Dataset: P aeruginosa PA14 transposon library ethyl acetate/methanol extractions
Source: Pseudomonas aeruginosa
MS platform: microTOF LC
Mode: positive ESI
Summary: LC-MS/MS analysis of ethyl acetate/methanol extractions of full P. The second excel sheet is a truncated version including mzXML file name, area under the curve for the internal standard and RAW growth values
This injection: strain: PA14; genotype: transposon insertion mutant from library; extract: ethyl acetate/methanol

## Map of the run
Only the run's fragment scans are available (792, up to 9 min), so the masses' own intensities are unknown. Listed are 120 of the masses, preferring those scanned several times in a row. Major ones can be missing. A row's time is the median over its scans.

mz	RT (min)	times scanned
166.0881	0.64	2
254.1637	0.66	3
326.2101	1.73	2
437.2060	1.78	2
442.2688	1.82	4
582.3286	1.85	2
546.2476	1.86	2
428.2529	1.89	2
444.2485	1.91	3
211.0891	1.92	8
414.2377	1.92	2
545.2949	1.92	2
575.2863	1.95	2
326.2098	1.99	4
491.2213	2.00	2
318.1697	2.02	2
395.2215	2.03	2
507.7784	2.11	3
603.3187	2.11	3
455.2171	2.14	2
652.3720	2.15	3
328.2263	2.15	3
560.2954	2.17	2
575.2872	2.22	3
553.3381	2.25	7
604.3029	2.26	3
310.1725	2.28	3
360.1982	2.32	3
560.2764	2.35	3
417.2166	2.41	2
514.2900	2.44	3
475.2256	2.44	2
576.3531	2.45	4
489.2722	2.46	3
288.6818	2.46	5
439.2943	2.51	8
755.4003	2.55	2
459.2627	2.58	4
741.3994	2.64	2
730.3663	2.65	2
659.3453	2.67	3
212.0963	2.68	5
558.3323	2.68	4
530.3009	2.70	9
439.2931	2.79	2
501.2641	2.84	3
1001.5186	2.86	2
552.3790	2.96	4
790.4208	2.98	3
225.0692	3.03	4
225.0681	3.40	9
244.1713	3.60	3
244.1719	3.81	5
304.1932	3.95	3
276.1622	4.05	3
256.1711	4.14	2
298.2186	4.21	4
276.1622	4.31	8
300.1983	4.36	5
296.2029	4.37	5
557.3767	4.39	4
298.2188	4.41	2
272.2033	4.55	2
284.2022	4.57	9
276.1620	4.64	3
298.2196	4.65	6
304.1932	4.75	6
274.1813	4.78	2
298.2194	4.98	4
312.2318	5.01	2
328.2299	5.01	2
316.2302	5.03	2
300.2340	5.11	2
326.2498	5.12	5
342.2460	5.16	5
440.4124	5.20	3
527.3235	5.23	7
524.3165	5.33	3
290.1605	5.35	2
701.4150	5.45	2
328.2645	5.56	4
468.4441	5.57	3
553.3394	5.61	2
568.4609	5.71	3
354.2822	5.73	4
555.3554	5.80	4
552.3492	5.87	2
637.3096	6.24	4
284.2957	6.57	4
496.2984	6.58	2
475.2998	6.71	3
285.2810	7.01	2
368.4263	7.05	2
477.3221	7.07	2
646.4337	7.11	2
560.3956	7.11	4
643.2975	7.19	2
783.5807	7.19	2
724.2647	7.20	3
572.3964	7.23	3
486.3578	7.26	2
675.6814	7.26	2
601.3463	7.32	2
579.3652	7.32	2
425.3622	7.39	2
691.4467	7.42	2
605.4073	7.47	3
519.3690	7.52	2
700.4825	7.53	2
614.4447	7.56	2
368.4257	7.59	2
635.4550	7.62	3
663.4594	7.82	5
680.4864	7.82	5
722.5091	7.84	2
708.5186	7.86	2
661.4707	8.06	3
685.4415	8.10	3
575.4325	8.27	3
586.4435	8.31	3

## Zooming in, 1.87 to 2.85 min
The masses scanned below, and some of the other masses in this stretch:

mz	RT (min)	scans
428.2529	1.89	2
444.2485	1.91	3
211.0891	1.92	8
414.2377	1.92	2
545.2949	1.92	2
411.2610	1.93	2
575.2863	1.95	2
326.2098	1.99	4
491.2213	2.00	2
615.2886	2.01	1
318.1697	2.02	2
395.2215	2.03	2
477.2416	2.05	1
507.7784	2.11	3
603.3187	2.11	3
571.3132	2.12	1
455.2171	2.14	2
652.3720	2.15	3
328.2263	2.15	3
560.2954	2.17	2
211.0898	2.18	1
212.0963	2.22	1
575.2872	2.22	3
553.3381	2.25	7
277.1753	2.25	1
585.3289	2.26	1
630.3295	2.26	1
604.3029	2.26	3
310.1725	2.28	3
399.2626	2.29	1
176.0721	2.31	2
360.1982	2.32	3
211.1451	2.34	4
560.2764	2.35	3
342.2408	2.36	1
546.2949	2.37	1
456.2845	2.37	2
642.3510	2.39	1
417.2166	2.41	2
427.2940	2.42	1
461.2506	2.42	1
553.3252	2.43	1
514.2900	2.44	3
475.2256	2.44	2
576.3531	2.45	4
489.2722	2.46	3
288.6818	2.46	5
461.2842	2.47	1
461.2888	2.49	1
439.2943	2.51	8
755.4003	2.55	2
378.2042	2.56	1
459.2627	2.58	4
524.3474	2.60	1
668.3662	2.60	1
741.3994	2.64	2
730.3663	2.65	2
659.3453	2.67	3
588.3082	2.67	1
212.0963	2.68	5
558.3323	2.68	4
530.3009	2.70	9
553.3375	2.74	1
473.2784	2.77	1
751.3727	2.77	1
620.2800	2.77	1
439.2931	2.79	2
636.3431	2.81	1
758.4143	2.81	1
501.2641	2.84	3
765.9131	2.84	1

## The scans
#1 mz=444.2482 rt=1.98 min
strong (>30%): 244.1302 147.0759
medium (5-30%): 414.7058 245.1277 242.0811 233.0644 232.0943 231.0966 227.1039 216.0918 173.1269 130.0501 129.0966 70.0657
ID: Ion C19H34N5O7+, likely [M+H]+ of C19H33N5O7; structure open. A better scan would help confirm this.
Assigned peaks:
70.0657 C4H8N+
130.0501 C5H8NO3+
147.0759 C5H11N2O3+
231.0966 C9H15N2O5+
242.0811 C14H12NO3+
Ranked candidates for C19H33N5O7 [M+H]+:
CC(C)C(NC(=O)C(N)C(C)O)C(=O)N1CCCC1C(=O)NC(CCC(N)=O)C(=O)O (in silico), p=7%
CCC(C)C(NC(=O)C(N)CO)C(=O)N1CCCC1C(=O)NC(CCC(N)=O)C(=O)O (in silico), p=5%
not listed, p=88%

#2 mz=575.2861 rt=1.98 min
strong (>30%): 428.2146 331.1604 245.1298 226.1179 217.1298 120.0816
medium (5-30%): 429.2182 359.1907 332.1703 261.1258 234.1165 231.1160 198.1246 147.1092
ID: [M+H]+ of C27H38N6O8; probably NC(=O)CCC(NC(=O)C1CCCN1C(=O)C1CCCN1C(=O)C(N)Cc1ccccc1)C(=O)NC(CO)C(=O)O or a near isomer. A better scan would help confirm this.
Assigned peaks:
120.0816 C8H10N+
198.1246 C9H16N3O2+
217.1298 C8H17N4O3+
226.1179 C10H16N3O3+
231.1160 C18H15+

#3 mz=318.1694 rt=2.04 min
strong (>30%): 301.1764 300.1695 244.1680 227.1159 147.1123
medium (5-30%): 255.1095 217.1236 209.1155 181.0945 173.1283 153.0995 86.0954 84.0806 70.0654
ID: Best ion formula, uncertain: C18H24NO4+. A better scan would help confirm this. Some main peaks are unassigned, so the spectrum may be mixed.

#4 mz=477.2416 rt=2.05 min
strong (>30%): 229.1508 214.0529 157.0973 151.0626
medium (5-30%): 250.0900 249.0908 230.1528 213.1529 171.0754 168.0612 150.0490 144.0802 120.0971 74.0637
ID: Ion C20H37N4O7S+, likely [M+H]+ of C20H36N4O7S; structure open. A better scan would help confirm this.
Assigned peaks:
144.0802 C10H10N+
157.0973 C7H13N2O2+
168.0612 C3H10N3O5+
171.0754 C7H11N2O3+
214.0529 C9H12NO3S+
229.1508 C10H21N4S+
Ranked candidates for C20H36N4O7S [M+H]+:
CCC(C)C(NC(=O)C1CCCN1C(=O)C(CCS(C)=O)NC(=O)C(N)C(C)O)C(=O)O (in silico), p=7%
CC(C)CC(NC(=O)C1CCCN1C(=O)C(CCS(C)=O)NC(=O)C(N)C(C)O)C(=O)O (in silico), p=3%
not listed, p=90%

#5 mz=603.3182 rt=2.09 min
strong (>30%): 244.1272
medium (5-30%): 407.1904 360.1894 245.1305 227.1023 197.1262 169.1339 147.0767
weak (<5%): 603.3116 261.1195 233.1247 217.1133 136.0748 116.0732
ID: [M+H]+ of C29H42N6O8; probably CC(C)C(N)C(=O)N1CCCC1C(=O)NC(Cc1ccc(O)cc1)C(=O)N1CCCC1C(=O)NC(CCC(N)=O)C(=O)O or a near isomer. Likely class: Polypeptides. A better scan would help confirm this.
Assigned peaks:
136.0748 C8H10NO+
147.0767 C5H11N2O3+
169.1339 C9H17N2O+
233.1247 C8H17N4O4+
261.1195 C9H17N4O5+
603.3116 C29H43N6O8+ precursor

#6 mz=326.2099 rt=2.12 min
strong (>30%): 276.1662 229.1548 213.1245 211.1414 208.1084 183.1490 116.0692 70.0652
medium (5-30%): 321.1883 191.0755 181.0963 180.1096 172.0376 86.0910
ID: Best ion formula, uncertain: C16H28N3O4+. A better scan would help confirm this.
Assigned peaks:
70.0652 C4H8N+
116.0692 C5H10NO2+
172.0376 C10H6NO2+
181.0963 C9H13N2O2+
183.1490 C10H19N2O+
208.1084 C10H14N3O2+
213.1245 C10H17N2O3+
229.1548 C11H21N2O3+ (C5H7NO lost)
Ranked candidates for C16H27N3O4 [M+H]+:
Ile-Pro-Pro, CCC(C)C(N)C(=O)N1CCCC1C(=O)N1CCCC1C(=O)O, p=9%
Pro-Ile-Pro, CCC(C)C(NC(=O)C1CCCN1)C(=O)N1CCCC1C(=O)O, p=6%
Pro-Leu-Pro, CC(C)CC(NC(=O)C1CCCN1)C(=O)N1CCCC1C(=O)O, p=6%
Pro-Pro-Ile, CCC(C)C(NC(=O)C1CCCN1C(=O)C1CCCN1)C(=O)O, p=3%
not listed, p=76%

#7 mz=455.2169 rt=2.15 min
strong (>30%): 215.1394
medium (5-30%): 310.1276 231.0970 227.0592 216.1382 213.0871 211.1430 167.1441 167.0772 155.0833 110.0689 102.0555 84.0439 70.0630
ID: Ion C20H31N4O8+, likely [M+H]+ of C20H30N4O8; structure open. A better scan would help confirm this.
Assigned peaks:
84.0439 C4H6NO+
102.0555 C4H8NO2+
155.0833 C7H11N2O2+
167.1441 C11H19O+
211.1430 C11H19N2O2+
213.0871 C9H13N2O4+
215.1394 C10H19N2O3+
216.1382 C14H18NO+
231.0970 C9H15N2O5+
Ranked candidates for C20H30N4O8 [M+H]+:
CC(C)C(NC(=O)C1CCCN1C(=O)C(CCC(=O)O)NC(=O)C1CCC(=O)N1)C(=O)O (in silico), p=20%
not listed, p=80%

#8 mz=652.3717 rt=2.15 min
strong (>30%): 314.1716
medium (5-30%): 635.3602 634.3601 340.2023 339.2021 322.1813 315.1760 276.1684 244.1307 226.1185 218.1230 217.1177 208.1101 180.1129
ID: Ion C30H50N7O9+, likely [M+H]+ of C30H49N7O9; structure open.
Assigned peaks:
180.1129 C9H14N3O+
226.1185 C10H16N3O3+
634.3601 C30H48N7O8+ (H2O lost)
Ranked candidates for C30H49N7O9 [M+H]+:
CC(C)CC(NC(=O)C1CCCN1C(=O)C(N)CCC(N)=O)C(=O)N1CCCC1C(=O)N1CCCC1C(=O)NC(C(=O)O)C(C)O (in silico), p=13%
not listed, p=87%

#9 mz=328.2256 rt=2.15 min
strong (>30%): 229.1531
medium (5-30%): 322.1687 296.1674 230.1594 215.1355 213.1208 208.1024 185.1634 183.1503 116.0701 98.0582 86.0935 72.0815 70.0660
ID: Ion C16H30N3O4+, likely [M+H]+ of C16H29N3O4; structure open.
Assigned peaks:
70.0660 C4H8N+
72.0815 C4H10N+
98.0582 C5H8NO+
116.0701 C5H10NO2+
183.1503 C10H19N2O+
185.1634 C10H21N2O+
213.1208 C10H17N2O3+
229.1531 C11H21N2O3+ (C5H9NO lost)
Ranked candidates for C16H29N3O4 [M+H]+:
Diprotin B, CC(C)CC(NC(=O)C1CCCN1C(=O)C(N)C(C)C)C(=O)O, p=14%
CCC(C)C(NC(=O)C1CCCN1C(=O)C(N)C(C)C)C(=O)O, p=10%
not listed, p=76%

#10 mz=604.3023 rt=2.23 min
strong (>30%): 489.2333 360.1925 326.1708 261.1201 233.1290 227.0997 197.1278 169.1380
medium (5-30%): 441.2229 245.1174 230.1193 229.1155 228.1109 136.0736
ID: [M+H]+ of C29H41N5O9; a weak lead is beta-casochemotide-1, CC(C)C(NC(=O)C1CCCN1C(=O)C(N)Cc1ccc(O)cc1)C(=O)NC(CCC(=O)O)C(=O)N1CCCC1C(=O)O or something close to it. A better scan would help confirm this.
Assigned peaks:
197.1278 C10H17N2O2+
227.0997 C5H15N4O6+
230.1193 C14H16NO2+
233.1290 C13H17N2O2+
245.1174 C15H17O3+
261.1201 C9H17N4O5+
489.2333 C24H33N4O7+

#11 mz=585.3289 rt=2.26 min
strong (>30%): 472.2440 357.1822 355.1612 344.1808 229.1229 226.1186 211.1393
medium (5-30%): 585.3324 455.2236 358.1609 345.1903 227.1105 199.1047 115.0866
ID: Ion C26H45N6O9+, likely [M+H]+ of C26H44N6O9; structure open. A better scan would help confirm this.
Assigned peaks:
115.0866 C5H11N2O+
199.1047 C4H15N4O5+
211.1393 C6H19N4O4+
226.1186 C10H16N3O3+
Ranked candidates for C26H44N6O9 [M+H]+:
CCC(C)C(N)C(=O)N1CCCC1C(=O)NC(CCC(N)=O)C(=O)NC(CCC(=O)O)C(=O)NC(C(=O)O)C(C)C (in silico), p=6%
CC(C)CC(N)C(=O)N1CCCC1C(=O)NC(CCC(N)=O)C(=O)NC(CCC(=O)O)C(=O)NC(C(=O)O)C(C)C (in silico), p=4%
not listed, p=90%

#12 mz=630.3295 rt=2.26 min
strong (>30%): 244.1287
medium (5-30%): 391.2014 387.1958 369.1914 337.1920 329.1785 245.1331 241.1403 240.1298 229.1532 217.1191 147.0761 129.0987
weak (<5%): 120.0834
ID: Ion C30H44N7O8+, likely [M+H]+ of C30H43N7O8; structure open. Likely class: Polypeptides. A better scan would help confirm this.
Assigned peaks:
147.0761 C5H11N2O3+
229.1532 C11H21N2O3+
240.1298 C6H18N5O5+
Ranked candidates for C30H43N7O8 [M+H]+:
NCCCCC(NC(=O)C1CCC(=O)N1)C(=O)NC(Cc1ccccc1)C(=O)N1CCCC1C(=O)NC(CCC(N)=O)C(=O)O (in silico), p=18%
not listed, p=82%

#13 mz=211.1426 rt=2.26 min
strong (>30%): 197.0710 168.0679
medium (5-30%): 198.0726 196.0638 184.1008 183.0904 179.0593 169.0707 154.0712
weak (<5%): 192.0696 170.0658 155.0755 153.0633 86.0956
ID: Best ion formula, uncertain: C11H19N2O2+. A better scan would help confirm this. Some main peaks are unassigned, so the spectrum may be mixed.

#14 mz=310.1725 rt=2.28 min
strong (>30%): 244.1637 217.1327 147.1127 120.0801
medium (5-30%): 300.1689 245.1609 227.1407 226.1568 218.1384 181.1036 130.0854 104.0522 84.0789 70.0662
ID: Best ion formula, uncertain: C19H21FN3+. A better scan would help confirm this.

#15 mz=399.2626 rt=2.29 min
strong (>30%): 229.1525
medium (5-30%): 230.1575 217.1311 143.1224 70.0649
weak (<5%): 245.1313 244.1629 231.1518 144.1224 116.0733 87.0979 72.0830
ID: Best ion formula, uncertain: C19H35N4O5+.
Assigned peaks:
70.0649 C4H8N+
229.1525 C11H21N2O3+
244.1629 C11H22N3O3+
Ranked candidates for C19H34N4O5 [M+H]+:
CCC(C)C(NC(=O)C1CCCN1C(=O)C(NC(=O)C(C)N)C(C)C)C(=O)O, p=19%
not listed, p=81%

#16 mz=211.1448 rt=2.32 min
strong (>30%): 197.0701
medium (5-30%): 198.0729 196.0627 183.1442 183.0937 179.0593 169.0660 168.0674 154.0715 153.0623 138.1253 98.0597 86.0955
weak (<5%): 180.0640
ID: The ion is C11H19N2O2+. A better scan would help confirm this. Some main peaks are unassigned, so the spectrum may be mixed.

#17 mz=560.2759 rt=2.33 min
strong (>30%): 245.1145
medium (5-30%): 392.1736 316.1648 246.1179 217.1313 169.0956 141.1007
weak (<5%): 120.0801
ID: [M+H]+ of C27H37N5O8; probably CC(N)C(=O)N1CCCC1C(=O)NC(Cc1ccccc1)C(=O)N1CCCC1C(=O)NC(CCC(=O)O)C(=O)O or a near isomer.
Assigned peaks:
120.0801 C8H10N+

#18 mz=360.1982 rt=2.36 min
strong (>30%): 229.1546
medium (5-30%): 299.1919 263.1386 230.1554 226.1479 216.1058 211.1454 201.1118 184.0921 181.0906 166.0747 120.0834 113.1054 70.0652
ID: Best ion formula, uncertain: C16H30N3O4S+. A better scan would help confirm this.
Assigned peaks:
70.0652 C4H8N+
113.1054 C6H13N2+
120.0834 C5H14NS+
181.0906 C7H17O3S+
201.1118 C10H17O4+
211.1454 C11H19N2O2+
216.1058 C10H18NO2S+
229.1546 C11H21N2O3+
263.1386 C14H19N2O3+
Ranked candidates for C16H29N3O4S [M+H]+:
Met-Pro-Ile, CCC(C)C(NC(=O)C1CCCN1C(=O)C(N)CCSC)C(=O)O, p=25%
Met-Pro-Leu, CSCCC(N)C(=O)N1CCCC1C(=O)NC(CC(C)C)C(=O)O, p=6%
not listed, p=69%

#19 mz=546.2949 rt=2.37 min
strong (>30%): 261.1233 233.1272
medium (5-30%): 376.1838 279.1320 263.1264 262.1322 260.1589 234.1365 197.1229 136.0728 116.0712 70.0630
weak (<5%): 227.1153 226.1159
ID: Best ion formula, uncertain: C27H40N5O7+.
Assigned peaks:
116.0712 C5H10NO2+
136.0728 C3H10N3O3+
197.1229 C5H17N4O4+
233.1272 C13H17N2O2+
234.1365 C11H16N5O+
260.1589 C11H22N3O4+
261.1233 C14H17N2O3+
Ranked candidates for C27H39N5O7 [M+H]+:
CC(N)C(=O)NC(C(=O)N1CCCC1C(=O)NC(Cc1ccc(O)cc1)C(=O)N1CCCC1C(=O)O)C(C)C, p=21%
CC(NC(=O)C(NC(=O)C(Cc1ccc(O)cc1)NC(=O)C1CCCN1)C(C)C)C(=O)N1CCCC1C(=O)O (in silico), p=3%
not listed, p=76%

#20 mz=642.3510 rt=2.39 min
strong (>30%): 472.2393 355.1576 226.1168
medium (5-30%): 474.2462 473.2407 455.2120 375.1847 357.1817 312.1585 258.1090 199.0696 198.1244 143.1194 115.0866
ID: Ion C28H48N7O10+, likely [M+H]+ of C28H47N7O10; structure open. A better scan would help confirm this.
Assigned peaks:
115.0866 C5H11N2O+
143.1194 C7H15N2O+
198.1244 C9H16N3O2+

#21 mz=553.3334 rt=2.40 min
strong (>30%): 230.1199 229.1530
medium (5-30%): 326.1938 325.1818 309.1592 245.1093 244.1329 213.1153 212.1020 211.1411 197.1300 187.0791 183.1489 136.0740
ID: Ion C26H45N6O7+, likely [M+H]+ of C26H44N6O7; structure open. A better scan would help confirm this.
Assigned peaks:
183.1489 C10H19N2O+
197.1300 C10H17N2O2+
211.1411 C6H19N4O4+
212.1020 C9H14N3O3+
229.1530 C11H21N2O3+
230.1199 C14H16NO2+
244.1329 C15H18NO2+
309.1592 C14H21N4O4+
325.1818 C10H25N6O6+
Ranked candidates for C26H44N6O7 [M+H]+:
CC(C)CC(N)C(=O)N1CCCC1C(=O)NC(C(=O)N1CCCC1C(=O)NC(CCC(N)=O)C(=O)O)C(C)C, p=27%
CCC(C)C(N)C(=O)N1CCCC1C(=O)NC(C(=O)N1CCCC1C(=O)NC(CCC(N)=O)C(=O)O)C(C)C (in silico), p=6%
not listed, p=67%

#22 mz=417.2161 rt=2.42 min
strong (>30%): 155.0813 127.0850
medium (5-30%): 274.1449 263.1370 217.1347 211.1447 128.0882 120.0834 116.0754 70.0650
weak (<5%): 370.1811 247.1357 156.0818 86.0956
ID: Ion C21H29N4O5+, likely [M+H]+ of C21H28N4O5; structure open. A better scan would help confirm this.
Assigned peaks:
70.0650 C4H8N+
127.0850 C6H11N2O+
155.0813 C7H11N2O2+
211.1447 C11H19N2O2+
217.1347 C13H17N2O+
274.1449 C16H20NO3+
Ranked candidates for C21H28N4O5 [M+H]+:
NCC(=O)N1CCCC1C(=O)NC(Cc1ccccc1)C(=O)N1CCCC1C(=O)O (in silico), p=12%
not listed, p=88%

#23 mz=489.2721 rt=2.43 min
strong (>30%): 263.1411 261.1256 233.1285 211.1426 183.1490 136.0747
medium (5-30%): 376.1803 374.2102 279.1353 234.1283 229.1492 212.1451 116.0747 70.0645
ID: Ion C25H37N4O6+, likely [M+H]+ of C25H36N4O6; structure open. A better scan would help confirm this.
Assigned peaks:
70.0645 C4H8N+
136.0747 C8H10NO+
183.1490 C10H19N2O+
211.1426 C11H19N2O2+
233.1285 C13H17N2O2+
234.1283 C17H16N+
Ranked candidates for C25H36N4O6 [M+H]+:
CC(C)CC(N)C(=O)N1CCCC1C(=O)NC(Cc1ccc(O)cc1)C(=O)N1CCCC1C(=O)O, p=24%
CCC(C)C(N)C(=O)N1CCCC1C(=O)NC(Cc1ccc(O)cc1)C(=O)N1CCCC1C(=O)O (in silico), p=4%
not listed, p=72%

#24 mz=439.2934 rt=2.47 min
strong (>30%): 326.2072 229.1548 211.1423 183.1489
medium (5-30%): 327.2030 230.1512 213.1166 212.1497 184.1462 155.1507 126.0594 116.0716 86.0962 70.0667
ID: Ion C22H39N4O5+, likely [M+H]+ of C22H38N4O5; structure open. A better scan would help confirm this.
Assigned peaks:
70.0667 C4H8N+
86.0962 C5H12N+
116.0716 C5H10NO2+
183.1489 C10H19N2O+
229.1548 C11H21N2O3+
326.2072 C16H28N3O4+
Ranked candidates for C22H38N4O5 [M+H]+:
CCC(C)C(N)C(=O)N1CCCC1C(=O)NC(CC(C)C)C(=O)N1CCCC1C(=O)O (in silico), p=6%
CC(C)CC(N)C(=O)N1CCCC1C(=O)NC(CC(C)C)C(=O)N1CCCC1C(=O)O (in silico), p=5%
CCC(C)C(NC(=O)C1CCCN1C(=O)C(N)CC(C)C)C(=O)N1CCCC1C(=O)O (in silico), p=3%
not listed, p=86%

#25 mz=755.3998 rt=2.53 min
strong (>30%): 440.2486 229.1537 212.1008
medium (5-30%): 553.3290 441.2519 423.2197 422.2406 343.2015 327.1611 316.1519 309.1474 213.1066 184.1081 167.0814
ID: Ion C33H55N8O12+, likely [M+H]+ of C33H54N8O12; structure open.
Assigned peaks:
167.0814 C8H11N2O2+
184.1081 C8H14N3O2+

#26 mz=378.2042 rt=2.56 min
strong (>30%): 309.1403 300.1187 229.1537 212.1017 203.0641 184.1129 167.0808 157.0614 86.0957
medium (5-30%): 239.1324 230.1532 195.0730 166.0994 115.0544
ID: Likely magnesium adduct ion: MgC18H30N2O5+.

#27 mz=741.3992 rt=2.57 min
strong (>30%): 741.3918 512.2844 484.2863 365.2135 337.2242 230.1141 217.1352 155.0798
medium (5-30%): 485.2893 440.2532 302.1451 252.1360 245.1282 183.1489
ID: Ion C36H53N8O9+, likely [M+H]+ of C36H52N8O9; structure open. A better scan would help confirm this.
Assigned peaks:
183.1489 C10H19N2O+
217.1352 C13H17N2O+
741.3918 C36H53N8O9+ precursor
Ranked candidates for C36H52N8O9 [M+H]+:
CCC(C)C(NC(=O)C1CCCN1C(=O)CNC(=O)C1CCCN1C(=O)C(N)Cc1ccccc1)C(=O)N1CCCC1C(=O)NC(CC(N)=O)C(=O)O, p=45%
not listed, p=55%

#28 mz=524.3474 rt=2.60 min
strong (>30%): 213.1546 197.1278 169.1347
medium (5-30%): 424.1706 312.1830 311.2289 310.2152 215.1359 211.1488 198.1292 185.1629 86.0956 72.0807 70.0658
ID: [M+H]+ of C26H45N5O6; a weak lead is CC(C)CC(NC(=O)C(N)C(C)C)C(=O)N1CCCC1C(=O)NC(C(=O)N1CCCC1C(=O)O)C(C)C or something close to it. A better scan would help confirm this.
Assigned peaks:
70.0658 C4H8N+
72.0807 C4H10N+
86.0956 C5H12N+
169.1347 C9H17N2O+
197.1278 C10H17N2O2+
211.1488 C16H19+
310.2152 C16H28N3O3+
311.2289 C12H31N4O5+
312.1830 C16H26NO5+

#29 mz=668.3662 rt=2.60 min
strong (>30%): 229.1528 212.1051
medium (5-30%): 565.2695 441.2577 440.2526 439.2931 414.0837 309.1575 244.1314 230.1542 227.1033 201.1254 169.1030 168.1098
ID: Ion C30H50N7O10+, likely [M+H]+ of C30H49N7O10; structure open. A better scan would help confirm this.
Assigned peaks:
229.1528 C11H21N2O3+

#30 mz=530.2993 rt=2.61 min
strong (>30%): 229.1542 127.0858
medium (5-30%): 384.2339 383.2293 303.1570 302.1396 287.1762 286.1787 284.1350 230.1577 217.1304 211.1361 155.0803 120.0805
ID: [M+H]+ of C27H39N5O6; a weak lead is CCC(C)C(NC(=O)C1CCCN1C(=O)C(Cc1ccccc1)NC(=O)C1CCCN1C(=O)CN)C(=O)O or something close to it. Likely class: Polypeptides. A better scan would help confirm this.
Assigned peaks:
120.0805 C8H10N+
127.0858 C6H11N2O+
217.1304 C8H17N4O3+
229.1542 C11H21N2O3+
284.1350 C11H18N5O4+
302.1396 C17H20NO4+
Ranked candidates for C27H39N5O6 [M+H]+:
CCC(C)C(NC(=O)C1CCCN1C(=O)C(Cc1ccccc1)NC(=O)C1CCCN1C(=O)CN)C(=O)O, p=21%
CC(C)CC(NC(=O)C1CCCN1C(=O)C(Cc1ccccc1)NC(=O)C1CCCN1C(=O)CN)C(=O)O, p=9%
not listed, p=70%

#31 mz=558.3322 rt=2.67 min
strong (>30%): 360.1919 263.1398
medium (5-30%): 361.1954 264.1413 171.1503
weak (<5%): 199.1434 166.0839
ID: [M+H]+ of C29H43N5O6; probably CC(C)C(N)C(=O)NC(C(=O)N1CCCC1C(=O)N1CCCC1C(=O)NC(Cc1ccccc1)C(=O)O)C(C)C or a near isomer. Likely class: Polypeptides.
Assigned peaks:
171.1503 C9H19N2O+
199.1434 C10H19N2O2+
263.1398 C14H19N2O3+

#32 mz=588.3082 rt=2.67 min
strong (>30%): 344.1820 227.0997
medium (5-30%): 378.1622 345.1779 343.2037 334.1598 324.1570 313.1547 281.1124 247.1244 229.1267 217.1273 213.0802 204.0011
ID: Ion C29H42N5O8+, likely [M+H]+ of C29H41N5O8; structure open. A better scan would help confirm this.
Assigned peaks:
217.1273 C8H17N4O3+
227.0997 C5H15N4O6+
247.1244 C17H15N2+
313.1547 C18H21N2O3+
334.1598 C13H24N3O7+

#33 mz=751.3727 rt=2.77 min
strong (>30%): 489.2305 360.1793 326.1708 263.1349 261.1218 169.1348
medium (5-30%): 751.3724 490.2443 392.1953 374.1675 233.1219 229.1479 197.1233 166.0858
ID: [M+H]+ of C38H50N6O10; a weak lead is CC(C)C(NC(=O)C1CCCN1C(=O)C(N)Cc1ccc(O)cc1)C(=O)NC(CCC(=O)O)C(=O)N1CCCC1C(=O)NC(Cc1ccccc1)C(=O)O or something close to it. A better scan would help confirm this.
Assigned peaks:
166.0858 C9H12NO2+
169.1348 C9H17N2O+
197.1233 C5H17N4O4+
233.1219 C8H17N4O4+
263.1349 C9H19N4O5+
751.3724 C38H51N6O10+ precursor

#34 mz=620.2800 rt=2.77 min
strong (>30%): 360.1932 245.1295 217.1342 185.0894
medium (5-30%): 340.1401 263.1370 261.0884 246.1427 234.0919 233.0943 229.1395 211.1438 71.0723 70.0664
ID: Ion C29H42N5O8S+, likely [M+H]+ of C29H41N5O8S; structure open. A better scan would help confirm this.
Assigned peaks:
70.0664 C4H8N+
211.1438 C11H19N2O2+
217.1342 C13H17N2O+
229.1395 C11H21N2OS+
246.1427 C10H20N3O4+
Ranked candidates for C29H41N5O8S [M+H]+:
CSCCC(NC(=O)C(N)CCC(=O)O)C(=O)N1CCCC1C(=O)NC(Cc1ccccc1)C(=O)N1CCCC1C(=O)O (in silico), p=16%
not listed, p=84%

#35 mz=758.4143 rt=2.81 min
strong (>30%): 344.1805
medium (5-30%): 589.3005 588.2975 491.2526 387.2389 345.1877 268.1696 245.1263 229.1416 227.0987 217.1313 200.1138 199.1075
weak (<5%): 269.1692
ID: Ion C37H56N7O10+, likely [M+H]+ of C37H55N7O10; structure open.
Assigned peaks:
199.1075 C9H15N2O3+
200.1138 C7H14N5O2+
227.0987 C5H15N4O6+
Ranked candidates for C37H55N7O10 [M+H]+:
CC(NC(=O)C(N)C(C)C)C(=O)N1CCCC1C(=O)NC(Cc1ccccc1)C(=O)N1CCCC1C(=O)NC(CCC(=O)O)C(=O)NC(C(=O)O)C(C)C (in silico), p=22%
not listed, p=78%

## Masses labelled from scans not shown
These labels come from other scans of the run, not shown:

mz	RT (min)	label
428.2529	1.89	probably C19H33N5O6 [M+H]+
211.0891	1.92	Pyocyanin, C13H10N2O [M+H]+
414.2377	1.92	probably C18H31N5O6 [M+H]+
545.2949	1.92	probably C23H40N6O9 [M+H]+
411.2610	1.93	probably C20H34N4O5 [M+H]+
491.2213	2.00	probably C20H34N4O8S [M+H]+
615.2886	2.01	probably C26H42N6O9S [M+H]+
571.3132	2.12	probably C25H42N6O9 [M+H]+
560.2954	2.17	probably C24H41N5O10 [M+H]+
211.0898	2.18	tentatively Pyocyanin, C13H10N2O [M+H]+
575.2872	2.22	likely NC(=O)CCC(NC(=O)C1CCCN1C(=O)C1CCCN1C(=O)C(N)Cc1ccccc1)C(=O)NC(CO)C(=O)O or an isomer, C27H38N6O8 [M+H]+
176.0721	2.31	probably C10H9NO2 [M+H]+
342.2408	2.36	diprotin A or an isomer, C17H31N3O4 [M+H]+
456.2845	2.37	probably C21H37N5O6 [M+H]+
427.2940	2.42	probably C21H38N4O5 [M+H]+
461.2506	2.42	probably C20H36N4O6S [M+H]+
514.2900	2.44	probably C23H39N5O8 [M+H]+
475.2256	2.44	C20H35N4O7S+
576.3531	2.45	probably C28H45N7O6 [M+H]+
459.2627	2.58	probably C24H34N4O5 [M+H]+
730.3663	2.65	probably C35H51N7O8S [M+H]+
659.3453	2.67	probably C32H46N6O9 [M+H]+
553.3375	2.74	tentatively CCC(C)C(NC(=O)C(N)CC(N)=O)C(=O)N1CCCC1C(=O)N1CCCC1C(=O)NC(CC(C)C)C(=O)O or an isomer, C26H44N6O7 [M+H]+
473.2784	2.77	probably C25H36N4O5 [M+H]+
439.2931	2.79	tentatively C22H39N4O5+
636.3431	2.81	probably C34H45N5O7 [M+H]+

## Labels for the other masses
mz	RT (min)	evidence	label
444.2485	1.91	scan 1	probably C19H33N5O7 [M+H]+
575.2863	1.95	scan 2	likely NC(=O)CCC(NC(=O)C1CCCN1C(=O)C1CCCN1C(=O)C(N)Cc1ccccc1)C(=O)NC(CO)C(=O)O or an isomer, C27H38N6O8 [M+H]+
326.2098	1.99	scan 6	tentatively C16H28N3O4+
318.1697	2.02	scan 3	tentatively C18H24NO4+ (the spectrum may be mixed)
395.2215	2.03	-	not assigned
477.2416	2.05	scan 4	probably C20H36N4O7S [M+H]+
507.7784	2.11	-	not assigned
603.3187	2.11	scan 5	likely CC(C)C(N)C(=O)N1CCCC1C(=O)NC(Cc1ccc(O)cc1)C(=O)N1CCCC1C(=O)NC(CCC(N)=O)C(=O)O or an isomer, C29H42N6O8 [M+H]+
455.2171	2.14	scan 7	probably C20H30N4O8 [M+H]+
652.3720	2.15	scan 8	probably C30H49N7O9 [M+H]+
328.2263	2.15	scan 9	probably C16H29N3O4 [M+H]+
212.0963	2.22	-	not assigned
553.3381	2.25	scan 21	probably C26H44N6O7 [M+H]+
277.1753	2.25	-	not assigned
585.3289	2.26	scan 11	probably C26H44N6O9 [M+H]+
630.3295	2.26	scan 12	probably C30H43N7O8 [M+H]+
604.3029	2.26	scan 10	tentatively beta-casochemotide-1 or an isomer, C29H41N5O9 [M+H]+
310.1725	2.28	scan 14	tentatively C19H21FN3+
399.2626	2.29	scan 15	tentatively C19H35N4O5+
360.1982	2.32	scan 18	tentatively C16H30N3O4S+
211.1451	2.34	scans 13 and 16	tentatively C11H19N2O2+ (the spectrum may be mixed)
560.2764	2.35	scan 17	likely CC(N)C(=O)N1CCCC1C(=O)NC(Cc1ccccc1)C(=O)N1CCCC1C(=O)NC(CCC(=O)O)C(=O)O or an isomer, C27H37N5O8 [M+H]+
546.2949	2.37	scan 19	tentatively C27H40N5O7+
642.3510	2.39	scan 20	probably C28H47N7O10 [M+H]+
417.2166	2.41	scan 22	probably C21H28N4O5 [M+H]+
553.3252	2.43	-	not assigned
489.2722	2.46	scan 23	probably C25H36N4O6 [M+H]+
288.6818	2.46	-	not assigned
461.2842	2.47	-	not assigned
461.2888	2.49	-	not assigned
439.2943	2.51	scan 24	probably C22H38N4O5 [M+H]+
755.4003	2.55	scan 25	probably C33H54N8O12 [M+H]+
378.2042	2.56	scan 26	probably a magnesium adduct ion
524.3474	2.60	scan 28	tentatively CC(C)CC(NC(=O)C(N)C(C)C)C(=O)N1CCCC1C(=O)NC(C(=O)N1CCCC1C(=O)O)C(C)C or an isomer, C26H45N5O6 [M+H]+
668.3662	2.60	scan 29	probably C30H49N7O10 [M+H]+
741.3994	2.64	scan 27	probably C36H52N8O9 [M+H]+
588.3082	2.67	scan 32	probably C29H41N5O8 [M+H]+
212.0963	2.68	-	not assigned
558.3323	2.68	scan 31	likely CC(C)C(N)C(=O)NC(C(=O)N1CCCC1C(=O)N1CCCC1C(=O)NC(Cc1ccccc1)C(=O)O)C(C)C or an isomer, C29H43N5O6 [M+H]+
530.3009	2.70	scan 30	tentatively CCC(C)C(NC(=O)C1CCCN1C(=O)C(Cc1ccccc1)NC(=O)C1CCCN1C(=O)CN)C(=O)O or an isomer, C27H39N5O6 [M+H]+
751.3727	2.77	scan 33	tentatively CC(C)C(NC(=O)C1CCCN1C(=O)C(N)Cc1ccc(O)cc1)C(=O)NC(CCC(=O)O)C(=O)N1CCCC1C(=O)NC(Cc1ccccc1)C(=O)O or an isomer, C38H50N6O10 [M+H]+
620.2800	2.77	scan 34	probably C29H41N5O8S [M+H]+
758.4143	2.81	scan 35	probably C37H55N7O10 [M+H]+
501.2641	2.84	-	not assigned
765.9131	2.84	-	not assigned